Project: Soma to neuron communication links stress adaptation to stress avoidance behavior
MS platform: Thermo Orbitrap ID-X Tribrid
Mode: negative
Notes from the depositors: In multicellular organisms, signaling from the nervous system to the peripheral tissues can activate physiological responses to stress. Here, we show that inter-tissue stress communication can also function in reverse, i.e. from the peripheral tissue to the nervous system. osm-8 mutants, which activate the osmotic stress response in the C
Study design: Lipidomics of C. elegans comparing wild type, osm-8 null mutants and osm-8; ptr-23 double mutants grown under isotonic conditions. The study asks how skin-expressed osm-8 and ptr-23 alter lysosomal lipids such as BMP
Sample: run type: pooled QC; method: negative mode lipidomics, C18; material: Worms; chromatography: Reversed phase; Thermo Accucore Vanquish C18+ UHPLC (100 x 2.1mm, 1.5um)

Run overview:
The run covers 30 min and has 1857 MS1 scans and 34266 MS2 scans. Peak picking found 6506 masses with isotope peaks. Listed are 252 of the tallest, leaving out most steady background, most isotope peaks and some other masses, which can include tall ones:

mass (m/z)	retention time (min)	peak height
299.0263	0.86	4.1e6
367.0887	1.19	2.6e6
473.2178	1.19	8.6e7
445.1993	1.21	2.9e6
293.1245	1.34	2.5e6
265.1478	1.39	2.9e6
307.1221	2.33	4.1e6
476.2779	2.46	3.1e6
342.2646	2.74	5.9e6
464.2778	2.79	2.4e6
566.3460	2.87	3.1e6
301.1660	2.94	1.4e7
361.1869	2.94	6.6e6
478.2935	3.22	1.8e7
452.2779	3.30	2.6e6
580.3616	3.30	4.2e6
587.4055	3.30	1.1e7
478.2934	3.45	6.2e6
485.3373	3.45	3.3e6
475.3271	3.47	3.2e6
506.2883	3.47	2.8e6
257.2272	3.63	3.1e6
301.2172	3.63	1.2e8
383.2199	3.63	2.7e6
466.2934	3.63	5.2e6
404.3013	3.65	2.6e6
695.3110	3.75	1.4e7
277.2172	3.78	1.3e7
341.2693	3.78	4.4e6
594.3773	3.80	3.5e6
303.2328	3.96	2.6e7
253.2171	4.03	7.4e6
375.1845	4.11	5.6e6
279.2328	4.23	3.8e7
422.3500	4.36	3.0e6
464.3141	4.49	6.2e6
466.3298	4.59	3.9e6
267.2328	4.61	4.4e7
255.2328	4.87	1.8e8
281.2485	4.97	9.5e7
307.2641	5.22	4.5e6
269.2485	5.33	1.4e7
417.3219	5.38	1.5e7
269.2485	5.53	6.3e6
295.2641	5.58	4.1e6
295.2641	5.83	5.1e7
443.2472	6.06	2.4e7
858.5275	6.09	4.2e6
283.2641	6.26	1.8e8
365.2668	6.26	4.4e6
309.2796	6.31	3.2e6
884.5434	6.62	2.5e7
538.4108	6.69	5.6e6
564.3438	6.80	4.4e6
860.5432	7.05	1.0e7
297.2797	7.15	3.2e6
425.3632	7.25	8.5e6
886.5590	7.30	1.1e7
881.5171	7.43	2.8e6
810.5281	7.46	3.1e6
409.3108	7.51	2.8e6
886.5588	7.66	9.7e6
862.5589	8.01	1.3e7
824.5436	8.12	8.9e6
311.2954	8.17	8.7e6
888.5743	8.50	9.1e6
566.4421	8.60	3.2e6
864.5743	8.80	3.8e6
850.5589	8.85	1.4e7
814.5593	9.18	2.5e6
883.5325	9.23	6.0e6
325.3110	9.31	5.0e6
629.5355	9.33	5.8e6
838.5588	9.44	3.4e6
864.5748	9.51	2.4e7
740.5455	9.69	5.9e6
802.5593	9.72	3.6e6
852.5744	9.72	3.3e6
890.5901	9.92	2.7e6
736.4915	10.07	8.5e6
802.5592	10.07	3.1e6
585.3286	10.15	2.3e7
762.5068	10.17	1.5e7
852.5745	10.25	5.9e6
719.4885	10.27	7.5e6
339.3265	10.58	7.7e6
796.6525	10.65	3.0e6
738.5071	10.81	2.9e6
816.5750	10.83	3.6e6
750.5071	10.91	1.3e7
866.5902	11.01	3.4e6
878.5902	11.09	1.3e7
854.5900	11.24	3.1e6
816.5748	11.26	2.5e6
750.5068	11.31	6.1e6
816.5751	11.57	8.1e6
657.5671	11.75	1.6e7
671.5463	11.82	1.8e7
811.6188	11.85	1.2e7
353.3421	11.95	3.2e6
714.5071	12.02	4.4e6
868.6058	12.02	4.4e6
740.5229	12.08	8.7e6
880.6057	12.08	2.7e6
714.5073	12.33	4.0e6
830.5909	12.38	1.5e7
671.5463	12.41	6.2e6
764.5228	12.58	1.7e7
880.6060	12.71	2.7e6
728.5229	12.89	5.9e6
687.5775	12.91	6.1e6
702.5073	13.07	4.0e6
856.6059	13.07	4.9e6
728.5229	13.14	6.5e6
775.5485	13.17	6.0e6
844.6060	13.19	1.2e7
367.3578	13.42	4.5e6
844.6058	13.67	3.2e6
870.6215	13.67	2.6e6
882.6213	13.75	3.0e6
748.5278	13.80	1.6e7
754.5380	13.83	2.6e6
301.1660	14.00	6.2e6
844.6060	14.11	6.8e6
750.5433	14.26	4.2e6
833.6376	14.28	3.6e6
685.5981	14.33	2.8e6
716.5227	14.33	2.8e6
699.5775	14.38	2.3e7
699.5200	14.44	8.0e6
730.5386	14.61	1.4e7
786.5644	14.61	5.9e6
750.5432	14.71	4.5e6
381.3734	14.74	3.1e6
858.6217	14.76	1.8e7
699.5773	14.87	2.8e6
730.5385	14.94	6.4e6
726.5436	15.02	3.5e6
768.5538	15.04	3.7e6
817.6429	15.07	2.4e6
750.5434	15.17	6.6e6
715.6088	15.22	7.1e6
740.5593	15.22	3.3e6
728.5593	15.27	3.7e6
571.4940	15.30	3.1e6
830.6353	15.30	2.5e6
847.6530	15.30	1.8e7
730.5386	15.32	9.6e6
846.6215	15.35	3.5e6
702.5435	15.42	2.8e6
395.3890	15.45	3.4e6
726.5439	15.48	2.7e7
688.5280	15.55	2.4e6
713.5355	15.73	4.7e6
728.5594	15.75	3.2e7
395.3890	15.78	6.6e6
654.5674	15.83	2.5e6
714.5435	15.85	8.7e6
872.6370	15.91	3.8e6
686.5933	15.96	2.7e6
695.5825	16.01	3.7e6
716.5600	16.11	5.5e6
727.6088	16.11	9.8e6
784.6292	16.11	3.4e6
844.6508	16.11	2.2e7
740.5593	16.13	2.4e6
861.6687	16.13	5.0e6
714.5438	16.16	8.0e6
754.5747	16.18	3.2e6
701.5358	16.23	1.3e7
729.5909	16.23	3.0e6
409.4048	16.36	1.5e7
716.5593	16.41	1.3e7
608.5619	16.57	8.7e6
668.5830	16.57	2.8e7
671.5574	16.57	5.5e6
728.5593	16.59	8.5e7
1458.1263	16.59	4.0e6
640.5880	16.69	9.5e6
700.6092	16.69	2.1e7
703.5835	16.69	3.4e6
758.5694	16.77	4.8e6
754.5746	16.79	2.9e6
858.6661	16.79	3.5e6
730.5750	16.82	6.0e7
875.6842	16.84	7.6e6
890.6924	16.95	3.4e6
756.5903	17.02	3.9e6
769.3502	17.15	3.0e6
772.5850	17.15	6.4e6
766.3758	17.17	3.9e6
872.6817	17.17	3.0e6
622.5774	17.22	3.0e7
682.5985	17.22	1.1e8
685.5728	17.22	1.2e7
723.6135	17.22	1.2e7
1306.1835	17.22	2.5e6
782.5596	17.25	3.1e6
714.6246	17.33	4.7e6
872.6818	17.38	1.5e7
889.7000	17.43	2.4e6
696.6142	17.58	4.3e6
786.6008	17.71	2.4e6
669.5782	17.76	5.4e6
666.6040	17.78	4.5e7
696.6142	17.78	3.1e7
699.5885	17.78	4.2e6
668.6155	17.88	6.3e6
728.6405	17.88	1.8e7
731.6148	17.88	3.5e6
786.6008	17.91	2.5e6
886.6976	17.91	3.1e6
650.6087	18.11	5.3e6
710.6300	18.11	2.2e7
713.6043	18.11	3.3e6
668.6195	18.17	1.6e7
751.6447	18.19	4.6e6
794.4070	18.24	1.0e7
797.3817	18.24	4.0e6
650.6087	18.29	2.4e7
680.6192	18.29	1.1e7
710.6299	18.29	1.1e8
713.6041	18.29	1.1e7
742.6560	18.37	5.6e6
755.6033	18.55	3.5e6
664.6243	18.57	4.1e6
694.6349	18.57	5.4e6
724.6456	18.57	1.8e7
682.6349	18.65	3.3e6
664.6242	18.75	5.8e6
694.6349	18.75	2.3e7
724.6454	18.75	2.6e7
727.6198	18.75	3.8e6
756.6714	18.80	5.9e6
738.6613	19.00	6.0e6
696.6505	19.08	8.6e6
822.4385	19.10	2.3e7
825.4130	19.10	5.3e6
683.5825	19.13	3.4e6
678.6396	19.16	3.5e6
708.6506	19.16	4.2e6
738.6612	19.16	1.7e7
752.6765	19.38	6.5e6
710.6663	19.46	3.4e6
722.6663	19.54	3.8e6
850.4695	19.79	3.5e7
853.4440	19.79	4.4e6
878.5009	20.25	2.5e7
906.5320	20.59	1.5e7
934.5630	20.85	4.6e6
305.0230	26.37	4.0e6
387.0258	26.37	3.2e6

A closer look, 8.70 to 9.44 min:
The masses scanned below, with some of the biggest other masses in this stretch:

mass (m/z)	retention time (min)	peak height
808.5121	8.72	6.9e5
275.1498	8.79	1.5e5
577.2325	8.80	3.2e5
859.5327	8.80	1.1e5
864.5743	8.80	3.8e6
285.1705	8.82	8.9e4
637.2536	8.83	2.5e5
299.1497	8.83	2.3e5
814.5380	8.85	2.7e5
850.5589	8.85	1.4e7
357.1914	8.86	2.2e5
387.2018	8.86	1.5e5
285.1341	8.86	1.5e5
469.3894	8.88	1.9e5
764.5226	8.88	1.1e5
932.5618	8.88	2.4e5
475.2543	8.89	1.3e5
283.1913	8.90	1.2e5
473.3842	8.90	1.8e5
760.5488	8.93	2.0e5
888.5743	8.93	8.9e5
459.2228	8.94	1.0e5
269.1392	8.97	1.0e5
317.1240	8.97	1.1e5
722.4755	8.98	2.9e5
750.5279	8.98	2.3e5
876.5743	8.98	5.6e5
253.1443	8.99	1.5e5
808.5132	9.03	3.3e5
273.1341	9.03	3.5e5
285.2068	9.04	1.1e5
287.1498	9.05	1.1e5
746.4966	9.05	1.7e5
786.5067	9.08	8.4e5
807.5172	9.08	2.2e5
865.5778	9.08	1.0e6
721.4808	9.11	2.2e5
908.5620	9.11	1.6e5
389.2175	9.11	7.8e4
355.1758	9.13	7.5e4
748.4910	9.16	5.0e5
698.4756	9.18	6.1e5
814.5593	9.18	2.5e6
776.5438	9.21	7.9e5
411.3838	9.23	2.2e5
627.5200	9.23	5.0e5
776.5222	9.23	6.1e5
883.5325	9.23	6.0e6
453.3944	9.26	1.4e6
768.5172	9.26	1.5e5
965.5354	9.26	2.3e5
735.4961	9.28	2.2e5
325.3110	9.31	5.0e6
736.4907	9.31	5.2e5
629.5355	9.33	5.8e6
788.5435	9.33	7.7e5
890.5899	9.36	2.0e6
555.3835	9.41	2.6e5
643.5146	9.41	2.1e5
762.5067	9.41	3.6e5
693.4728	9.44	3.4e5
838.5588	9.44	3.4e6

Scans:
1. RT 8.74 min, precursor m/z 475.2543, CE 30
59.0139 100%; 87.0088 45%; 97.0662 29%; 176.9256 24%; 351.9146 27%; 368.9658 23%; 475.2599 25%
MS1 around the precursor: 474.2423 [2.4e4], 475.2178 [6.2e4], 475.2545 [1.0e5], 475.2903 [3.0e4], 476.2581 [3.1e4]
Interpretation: Composition C23H39O10-; not identified further.
Fragment ions:
- 59.0139 = C2H3O2-
- 87.0088 = C3H3O3-
- 97.0662 = C6H9O-
- 475.2599 = precursor

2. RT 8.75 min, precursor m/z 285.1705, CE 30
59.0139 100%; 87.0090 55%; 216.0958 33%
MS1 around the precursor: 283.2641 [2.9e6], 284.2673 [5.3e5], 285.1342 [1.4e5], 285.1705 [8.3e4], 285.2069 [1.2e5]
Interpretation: Composition C15H25O5-; not identified further.
Fragment ions:
- 59.0139 = C2H3O2-
- 87.0090 = C3H3O3-

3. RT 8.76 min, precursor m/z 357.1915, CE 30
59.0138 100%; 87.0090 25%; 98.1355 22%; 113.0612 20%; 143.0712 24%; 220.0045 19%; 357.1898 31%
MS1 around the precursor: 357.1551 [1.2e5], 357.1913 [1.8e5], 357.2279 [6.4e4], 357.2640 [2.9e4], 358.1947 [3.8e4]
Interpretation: Composition C18H29O7-; not identified further.
Fragment ions:
- 59.0138 = C2H3O2-
- 87.0090 = C3H3O3-
- 113.0612 = C6H9O2-
- 143.0712 = C7H11O3-
- 357.1898 = precursor

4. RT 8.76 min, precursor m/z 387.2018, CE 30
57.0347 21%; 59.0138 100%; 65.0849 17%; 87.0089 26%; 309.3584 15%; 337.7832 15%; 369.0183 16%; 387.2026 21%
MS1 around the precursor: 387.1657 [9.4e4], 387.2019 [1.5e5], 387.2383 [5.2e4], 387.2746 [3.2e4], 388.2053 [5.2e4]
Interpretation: Composition C19H31O8-; not identified further.
Fragment ions:
- 57.0347 = C3H5O-
- 59.0138 = C2H3O2-
- 87.0089 = C3H3O3-
- 387.2026 = precursor

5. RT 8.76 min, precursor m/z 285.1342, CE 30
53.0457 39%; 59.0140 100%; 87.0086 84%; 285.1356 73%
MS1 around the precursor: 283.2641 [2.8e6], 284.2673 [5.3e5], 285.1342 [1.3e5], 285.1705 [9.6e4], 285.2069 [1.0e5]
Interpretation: Composition C14H21O6-; not identified further.
Fragment ions:
- 59.0140 = C2H3O2-
- 87.0086 = C3H3O3-
- 285.1356 = precursor

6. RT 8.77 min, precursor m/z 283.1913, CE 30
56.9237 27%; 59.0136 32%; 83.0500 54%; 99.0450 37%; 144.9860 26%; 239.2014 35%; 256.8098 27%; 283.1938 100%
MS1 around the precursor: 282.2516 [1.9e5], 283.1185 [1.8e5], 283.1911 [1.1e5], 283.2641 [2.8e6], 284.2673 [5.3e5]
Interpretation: Composition C16H27O4-; not identified further.
Fragment ions:
- 59.0136 = C2H3O2-
- 83.0500 = C5H7O-
- 99.0450 = C5H7O2-
- 239.2014 = C15H27O2-
- 283.1938 = precursor

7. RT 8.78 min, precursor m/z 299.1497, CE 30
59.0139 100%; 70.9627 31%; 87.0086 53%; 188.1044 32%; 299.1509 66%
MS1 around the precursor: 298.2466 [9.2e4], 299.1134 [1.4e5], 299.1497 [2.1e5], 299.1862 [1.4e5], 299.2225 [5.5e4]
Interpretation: Composition C15H23O6-; not identified further.
Fragment ions:
- 59.0139 = C2H3O2-
- 87.0086 = C3H3O3-
- 299.1509 = precursor

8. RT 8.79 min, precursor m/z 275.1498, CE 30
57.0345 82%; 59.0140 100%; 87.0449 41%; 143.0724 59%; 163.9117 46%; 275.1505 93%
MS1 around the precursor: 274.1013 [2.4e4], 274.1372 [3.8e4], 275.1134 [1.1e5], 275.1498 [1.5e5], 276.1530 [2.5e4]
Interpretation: Composition C13H23O6-; not identified further.
Structure candidates for C13H24O6 [M-H]-, most likely first:
- 0.18 CC(=O)OCC(O)C1(C)OC(C)(C)C(C)(O)C1(C)O
- 0.82 other
Fragment ions:
- 57.0345 = C3H5O-
- 59.0140 = C2H3O2-
- 87.0449 = C4H7O2-
- 275.1505 = precursor

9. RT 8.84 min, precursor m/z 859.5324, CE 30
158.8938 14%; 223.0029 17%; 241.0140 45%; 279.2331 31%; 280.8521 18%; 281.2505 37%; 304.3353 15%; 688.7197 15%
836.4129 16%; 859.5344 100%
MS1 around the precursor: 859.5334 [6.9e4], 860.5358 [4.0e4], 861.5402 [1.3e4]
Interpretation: Likely formula C45H81O13P ([M-H]-, ion C45H80O13P-).

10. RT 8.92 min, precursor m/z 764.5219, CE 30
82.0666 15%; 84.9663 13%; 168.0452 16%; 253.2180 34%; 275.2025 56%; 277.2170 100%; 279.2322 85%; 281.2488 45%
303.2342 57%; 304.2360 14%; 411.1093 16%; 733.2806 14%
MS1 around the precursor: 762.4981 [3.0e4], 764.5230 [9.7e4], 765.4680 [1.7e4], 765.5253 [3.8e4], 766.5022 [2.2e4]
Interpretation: Likely formula C43H76NO8P ([M-H]-, ion C43H75NO8P-). Class: Glycerophospholipids.
Structure candidates for C43H76NO8P [M-H]-, most likely first:
- 0.23 CCC=CCC=CCC=CCC=CCCCCC(=O)OC(COC(=O)CCCCCCCCCC=CCCCCCC)COP(=O)(O)OCCN(C)C
- 0.77 other
Fragment ions:
- 82.0666 = C5H8N-
- 168.0452 = C11H6NO-
- 253.2180 = C16H29O2-
- 275.2025 = C18H27O2-
- 277.2170 = C18H29O2-
- 279.2322 = C18H31O2-
- 281.2488 = C18H33O2-

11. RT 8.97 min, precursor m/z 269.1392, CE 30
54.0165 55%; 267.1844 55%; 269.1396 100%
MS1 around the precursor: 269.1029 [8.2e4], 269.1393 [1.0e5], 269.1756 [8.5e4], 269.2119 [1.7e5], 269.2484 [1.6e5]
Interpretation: Best ion formula, uncertain: C14H21O5-. A better scan would help confirm this. The spectrum may be mixed.

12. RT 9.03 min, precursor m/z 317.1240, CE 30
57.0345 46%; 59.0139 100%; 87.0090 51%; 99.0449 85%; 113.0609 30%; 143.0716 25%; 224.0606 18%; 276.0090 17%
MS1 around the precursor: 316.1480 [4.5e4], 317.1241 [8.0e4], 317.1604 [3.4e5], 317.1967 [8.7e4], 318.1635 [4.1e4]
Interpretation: Best ion formula, uncertain: C14H21O8-. The spectrum may be mixed.
Fragment ions:
- 57.0345 = C3H5O-
- 59.0139 = C2H3O2-
- 87.0090 = C3H3O3-
- 99.0449 = C5H7O2-
- 113.0609 = C6H9O2-
- 143.0716 = C7H11O3-

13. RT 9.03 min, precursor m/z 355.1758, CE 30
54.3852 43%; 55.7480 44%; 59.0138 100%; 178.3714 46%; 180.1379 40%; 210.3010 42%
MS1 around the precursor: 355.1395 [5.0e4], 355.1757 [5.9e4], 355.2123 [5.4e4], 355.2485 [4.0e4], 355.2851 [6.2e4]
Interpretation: Best ion formula, uncertain: C18H27O7-. A better scan would help confirm this. Much of the strong signal is not assigned to this ion. The spectrum may be mixed.

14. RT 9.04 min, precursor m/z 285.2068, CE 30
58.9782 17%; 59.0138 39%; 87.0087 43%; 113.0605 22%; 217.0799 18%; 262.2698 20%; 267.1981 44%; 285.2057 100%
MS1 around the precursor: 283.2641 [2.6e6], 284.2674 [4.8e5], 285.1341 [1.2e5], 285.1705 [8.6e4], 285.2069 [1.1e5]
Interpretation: Composition C16H29O4-; not identified further. A better scan would help confirm this. The spectrum may be mixed.
Fragment ions:
- 59.0138 = C2H3O2-
- 87.0087 = C3H3O3-
- 113.0605 = C6H9O2-
- 285.2057 = precursor

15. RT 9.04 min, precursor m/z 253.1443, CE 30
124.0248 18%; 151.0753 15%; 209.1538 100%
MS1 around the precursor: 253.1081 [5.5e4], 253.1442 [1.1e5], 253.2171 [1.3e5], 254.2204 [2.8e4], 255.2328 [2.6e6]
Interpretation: Likely formula C14H22O4 ([M-H]-, ion C14H21O4-). The spectrum may be mixed.
Structure candidates for C14H22O4 [M-H]-, most likely first:
- 0.26 C=C1C(=O)OC(CCCCCCCC)C1C(=O)O
- 0.03 4-methyl-2-octyl-5-oxo-2H-furan-3-carboxylic acid, CCCCCCCCC1OC(=O)C(C)=C1C(=O)O
- 0.71 other
Fragment ions:
- 209.1538 = C13H21O2-

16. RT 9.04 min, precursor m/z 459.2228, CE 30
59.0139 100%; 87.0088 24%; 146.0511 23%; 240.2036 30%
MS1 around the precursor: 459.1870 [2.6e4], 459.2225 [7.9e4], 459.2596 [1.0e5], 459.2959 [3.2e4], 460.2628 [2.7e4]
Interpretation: Best ion formula, uncertain: C22H35O10-. The spectrum may be mixed.
Fragment ions:
- 59.0139 = C2H3O2-
- 87.0088 = C3H3O3-

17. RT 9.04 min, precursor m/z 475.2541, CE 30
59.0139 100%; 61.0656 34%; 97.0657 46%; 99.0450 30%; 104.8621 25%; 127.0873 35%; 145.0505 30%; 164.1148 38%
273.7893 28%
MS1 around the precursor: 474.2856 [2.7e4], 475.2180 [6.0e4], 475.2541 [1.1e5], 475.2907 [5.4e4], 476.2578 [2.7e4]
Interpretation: Composition C23H39O10-; not identified further. A better scan would help confirm this. The spectrum may be mixed.
Fragment ions:
- 59.0139 = C2H3O2-
- 61.0656 = C3H9O-
- 97.0657 = C6H9O-
- 99.0450 = C5H7O2-
- 145.0505 = C6H9O4-

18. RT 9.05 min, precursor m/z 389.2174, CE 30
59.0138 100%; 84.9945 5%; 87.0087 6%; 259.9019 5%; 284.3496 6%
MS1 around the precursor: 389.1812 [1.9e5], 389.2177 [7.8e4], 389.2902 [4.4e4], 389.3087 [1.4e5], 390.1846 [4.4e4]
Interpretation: Best ion formula, uncertain: C19H33O8-. The spectrum may be mixed.
Fragment ions:
- 59.0138 = C2H3O2-
- 87.0087 = C3H3O3-

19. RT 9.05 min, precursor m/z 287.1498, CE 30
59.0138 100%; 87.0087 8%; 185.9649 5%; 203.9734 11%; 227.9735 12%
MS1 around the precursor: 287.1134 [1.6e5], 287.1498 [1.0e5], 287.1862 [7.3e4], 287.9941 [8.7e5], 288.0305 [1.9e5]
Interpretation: Best ion formula, uncertain: C14H23O6-. The spectrum may be mixed.
Fragment ions:
- 59.0138 = C2H3O2-
- 87.0087 = C3H3O3-

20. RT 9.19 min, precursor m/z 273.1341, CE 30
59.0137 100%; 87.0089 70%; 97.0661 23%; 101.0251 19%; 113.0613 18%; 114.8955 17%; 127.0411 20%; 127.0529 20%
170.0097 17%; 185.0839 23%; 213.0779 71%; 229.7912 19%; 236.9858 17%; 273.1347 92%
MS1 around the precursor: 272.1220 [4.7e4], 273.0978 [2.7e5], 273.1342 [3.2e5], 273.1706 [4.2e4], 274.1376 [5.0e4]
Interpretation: Composition C13H21O6-; not identified further. A better scan would help confirm this.
Fragment ions:
- 59.0137 = C2H3O2-
- 87.0089 = C3H3O3-
- 97.0661 = C6H9O-
- 101.0251 = C4H5O3-
- 113.0613 = C6H9O2-
- 273.1347 = precursor

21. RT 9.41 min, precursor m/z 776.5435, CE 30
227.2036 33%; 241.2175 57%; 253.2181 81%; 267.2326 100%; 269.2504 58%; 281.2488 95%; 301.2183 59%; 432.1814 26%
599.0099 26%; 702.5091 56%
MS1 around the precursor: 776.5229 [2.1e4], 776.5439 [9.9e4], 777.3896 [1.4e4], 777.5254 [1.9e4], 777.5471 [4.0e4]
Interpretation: Fragments are those of a phosphatidylcholine. Mass fits PC 15:0_16:1, C39H76NO8P, as [M+CH3COO]-.
Fragment ions:
- 241.2175 = C15H29O2-
- 253.2181 = C16H29O2-
- 267.2326 = C17H31O2-
- 281.2488 = C18H33O2-
- 702.5091 = C38H73NO8P-

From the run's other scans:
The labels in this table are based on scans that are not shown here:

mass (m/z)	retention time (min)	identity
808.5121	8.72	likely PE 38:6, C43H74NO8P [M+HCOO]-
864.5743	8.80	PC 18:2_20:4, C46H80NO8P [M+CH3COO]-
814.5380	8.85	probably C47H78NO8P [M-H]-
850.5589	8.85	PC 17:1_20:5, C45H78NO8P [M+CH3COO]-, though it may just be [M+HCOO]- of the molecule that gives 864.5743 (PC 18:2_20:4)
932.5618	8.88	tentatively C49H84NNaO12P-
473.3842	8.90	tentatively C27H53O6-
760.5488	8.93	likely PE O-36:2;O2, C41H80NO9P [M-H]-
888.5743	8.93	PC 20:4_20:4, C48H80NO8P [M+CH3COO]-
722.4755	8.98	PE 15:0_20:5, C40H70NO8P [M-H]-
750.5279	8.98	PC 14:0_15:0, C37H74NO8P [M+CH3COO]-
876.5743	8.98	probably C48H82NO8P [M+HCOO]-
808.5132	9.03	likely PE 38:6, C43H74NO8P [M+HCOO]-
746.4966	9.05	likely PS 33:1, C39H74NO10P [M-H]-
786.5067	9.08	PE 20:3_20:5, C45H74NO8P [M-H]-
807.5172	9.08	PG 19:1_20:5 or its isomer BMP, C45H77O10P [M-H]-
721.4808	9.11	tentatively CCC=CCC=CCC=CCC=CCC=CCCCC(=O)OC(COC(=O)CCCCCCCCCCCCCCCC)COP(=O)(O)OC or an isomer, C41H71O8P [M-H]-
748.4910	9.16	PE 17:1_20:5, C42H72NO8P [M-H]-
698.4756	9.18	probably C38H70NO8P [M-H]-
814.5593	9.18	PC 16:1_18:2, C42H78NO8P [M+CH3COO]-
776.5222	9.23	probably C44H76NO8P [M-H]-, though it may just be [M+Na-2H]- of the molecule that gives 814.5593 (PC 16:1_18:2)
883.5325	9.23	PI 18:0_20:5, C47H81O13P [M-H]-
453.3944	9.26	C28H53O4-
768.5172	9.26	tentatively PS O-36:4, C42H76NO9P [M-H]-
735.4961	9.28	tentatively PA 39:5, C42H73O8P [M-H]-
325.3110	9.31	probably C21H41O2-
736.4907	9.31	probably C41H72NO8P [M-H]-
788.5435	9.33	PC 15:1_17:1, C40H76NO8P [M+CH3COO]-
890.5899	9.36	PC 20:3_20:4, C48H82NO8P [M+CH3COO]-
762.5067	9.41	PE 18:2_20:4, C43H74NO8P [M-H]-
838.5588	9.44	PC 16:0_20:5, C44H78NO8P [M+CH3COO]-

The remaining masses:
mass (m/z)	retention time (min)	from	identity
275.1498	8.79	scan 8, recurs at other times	C13H23O6- (perhaps background, or a peak's tail)
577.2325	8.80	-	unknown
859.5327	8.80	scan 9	probably C45H81O13P [M-H]-
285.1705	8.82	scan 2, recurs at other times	C15H25O5- (perhaps background, or a peak's tail)
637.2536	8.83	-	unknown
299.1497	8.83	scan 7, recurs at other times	C15H23O6- (perhaps background, or a peak's tail)
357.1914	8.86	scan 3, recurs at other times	C18H29O7- (perhaps background, or a peak's tail)
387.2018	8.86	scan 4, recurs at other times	C19H31O8- (perhaps background, or a peak's tail)
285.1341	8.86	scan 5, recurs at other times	C14H21O6- (perhaps background, or a peak's tail)
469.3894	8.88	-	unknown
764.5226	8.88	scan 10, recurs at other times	probably C43H76NO8P [M-H]- (perhaps background, or a peak's tail)
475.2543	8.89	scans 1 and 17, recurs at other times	C23H39O10- (perhaps background, or a peak's tail)
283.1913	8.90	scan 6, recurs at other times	C16H27O4- (perhaps background, or a peak's tail)
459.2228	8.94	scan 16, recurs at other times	tentatively C22H35O10- (the spectrum may be mixed) (perhaps background, or a peak's tail)
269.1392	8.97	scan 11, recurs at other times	tentatively C14H21O5- (the spectrum may be mixed) (perhaps background, or a peak's tail)
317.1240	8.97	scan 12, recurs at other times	tentatively C14H21O8- (the spectrum may be mixed) (perhaps background, or a peak's tail)
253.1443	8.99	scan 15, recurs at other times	probably C14H22O4 [M-H]- (the spectrum may be mixed) (perhaps background, or a peak's tail)
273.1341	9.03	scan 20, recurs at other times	probably C13H21O6- (perhaps background, or a peak's tail)
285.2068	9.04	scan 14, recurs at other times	probably C16H29O4- (the spectrum may be mixed) (perhaps background, or a peak's tail)
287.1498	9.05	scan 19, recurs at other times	tentatively C14H23O6- (the spectrum may be mixed) (perhaps background, or a peak's tail)
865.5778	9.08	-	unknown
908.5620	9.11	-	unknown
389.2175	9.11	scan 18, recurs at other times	tentatively C19H33O8- (the spectrum may be mixed) (perhaps background, or a peak's tail)
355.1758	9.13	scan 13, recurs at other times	tentatively C18H27O7- (the spectrum may be mixed) (perhaps background, or a peak's tail)
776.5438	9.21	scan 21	PC 15:0_16:1, C39H76NO8P [M+CH3COO]-
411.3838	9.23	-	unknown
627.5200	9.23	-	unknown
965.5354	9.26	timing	probably [M-H+CH3COONa]- of the molecule that gives 883.5325 (PI 18:0_20:5)
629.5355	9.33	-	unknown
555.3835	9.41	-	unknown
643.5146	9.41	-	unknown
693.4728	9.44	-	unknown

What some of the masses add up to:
- At 9.23 min, 2 masses probably come from one molecule, PI 18:0_20:5 (C47H81O13P): 883.5325 [M-H]- and 965.5354 [M-H+CH3COONa]-.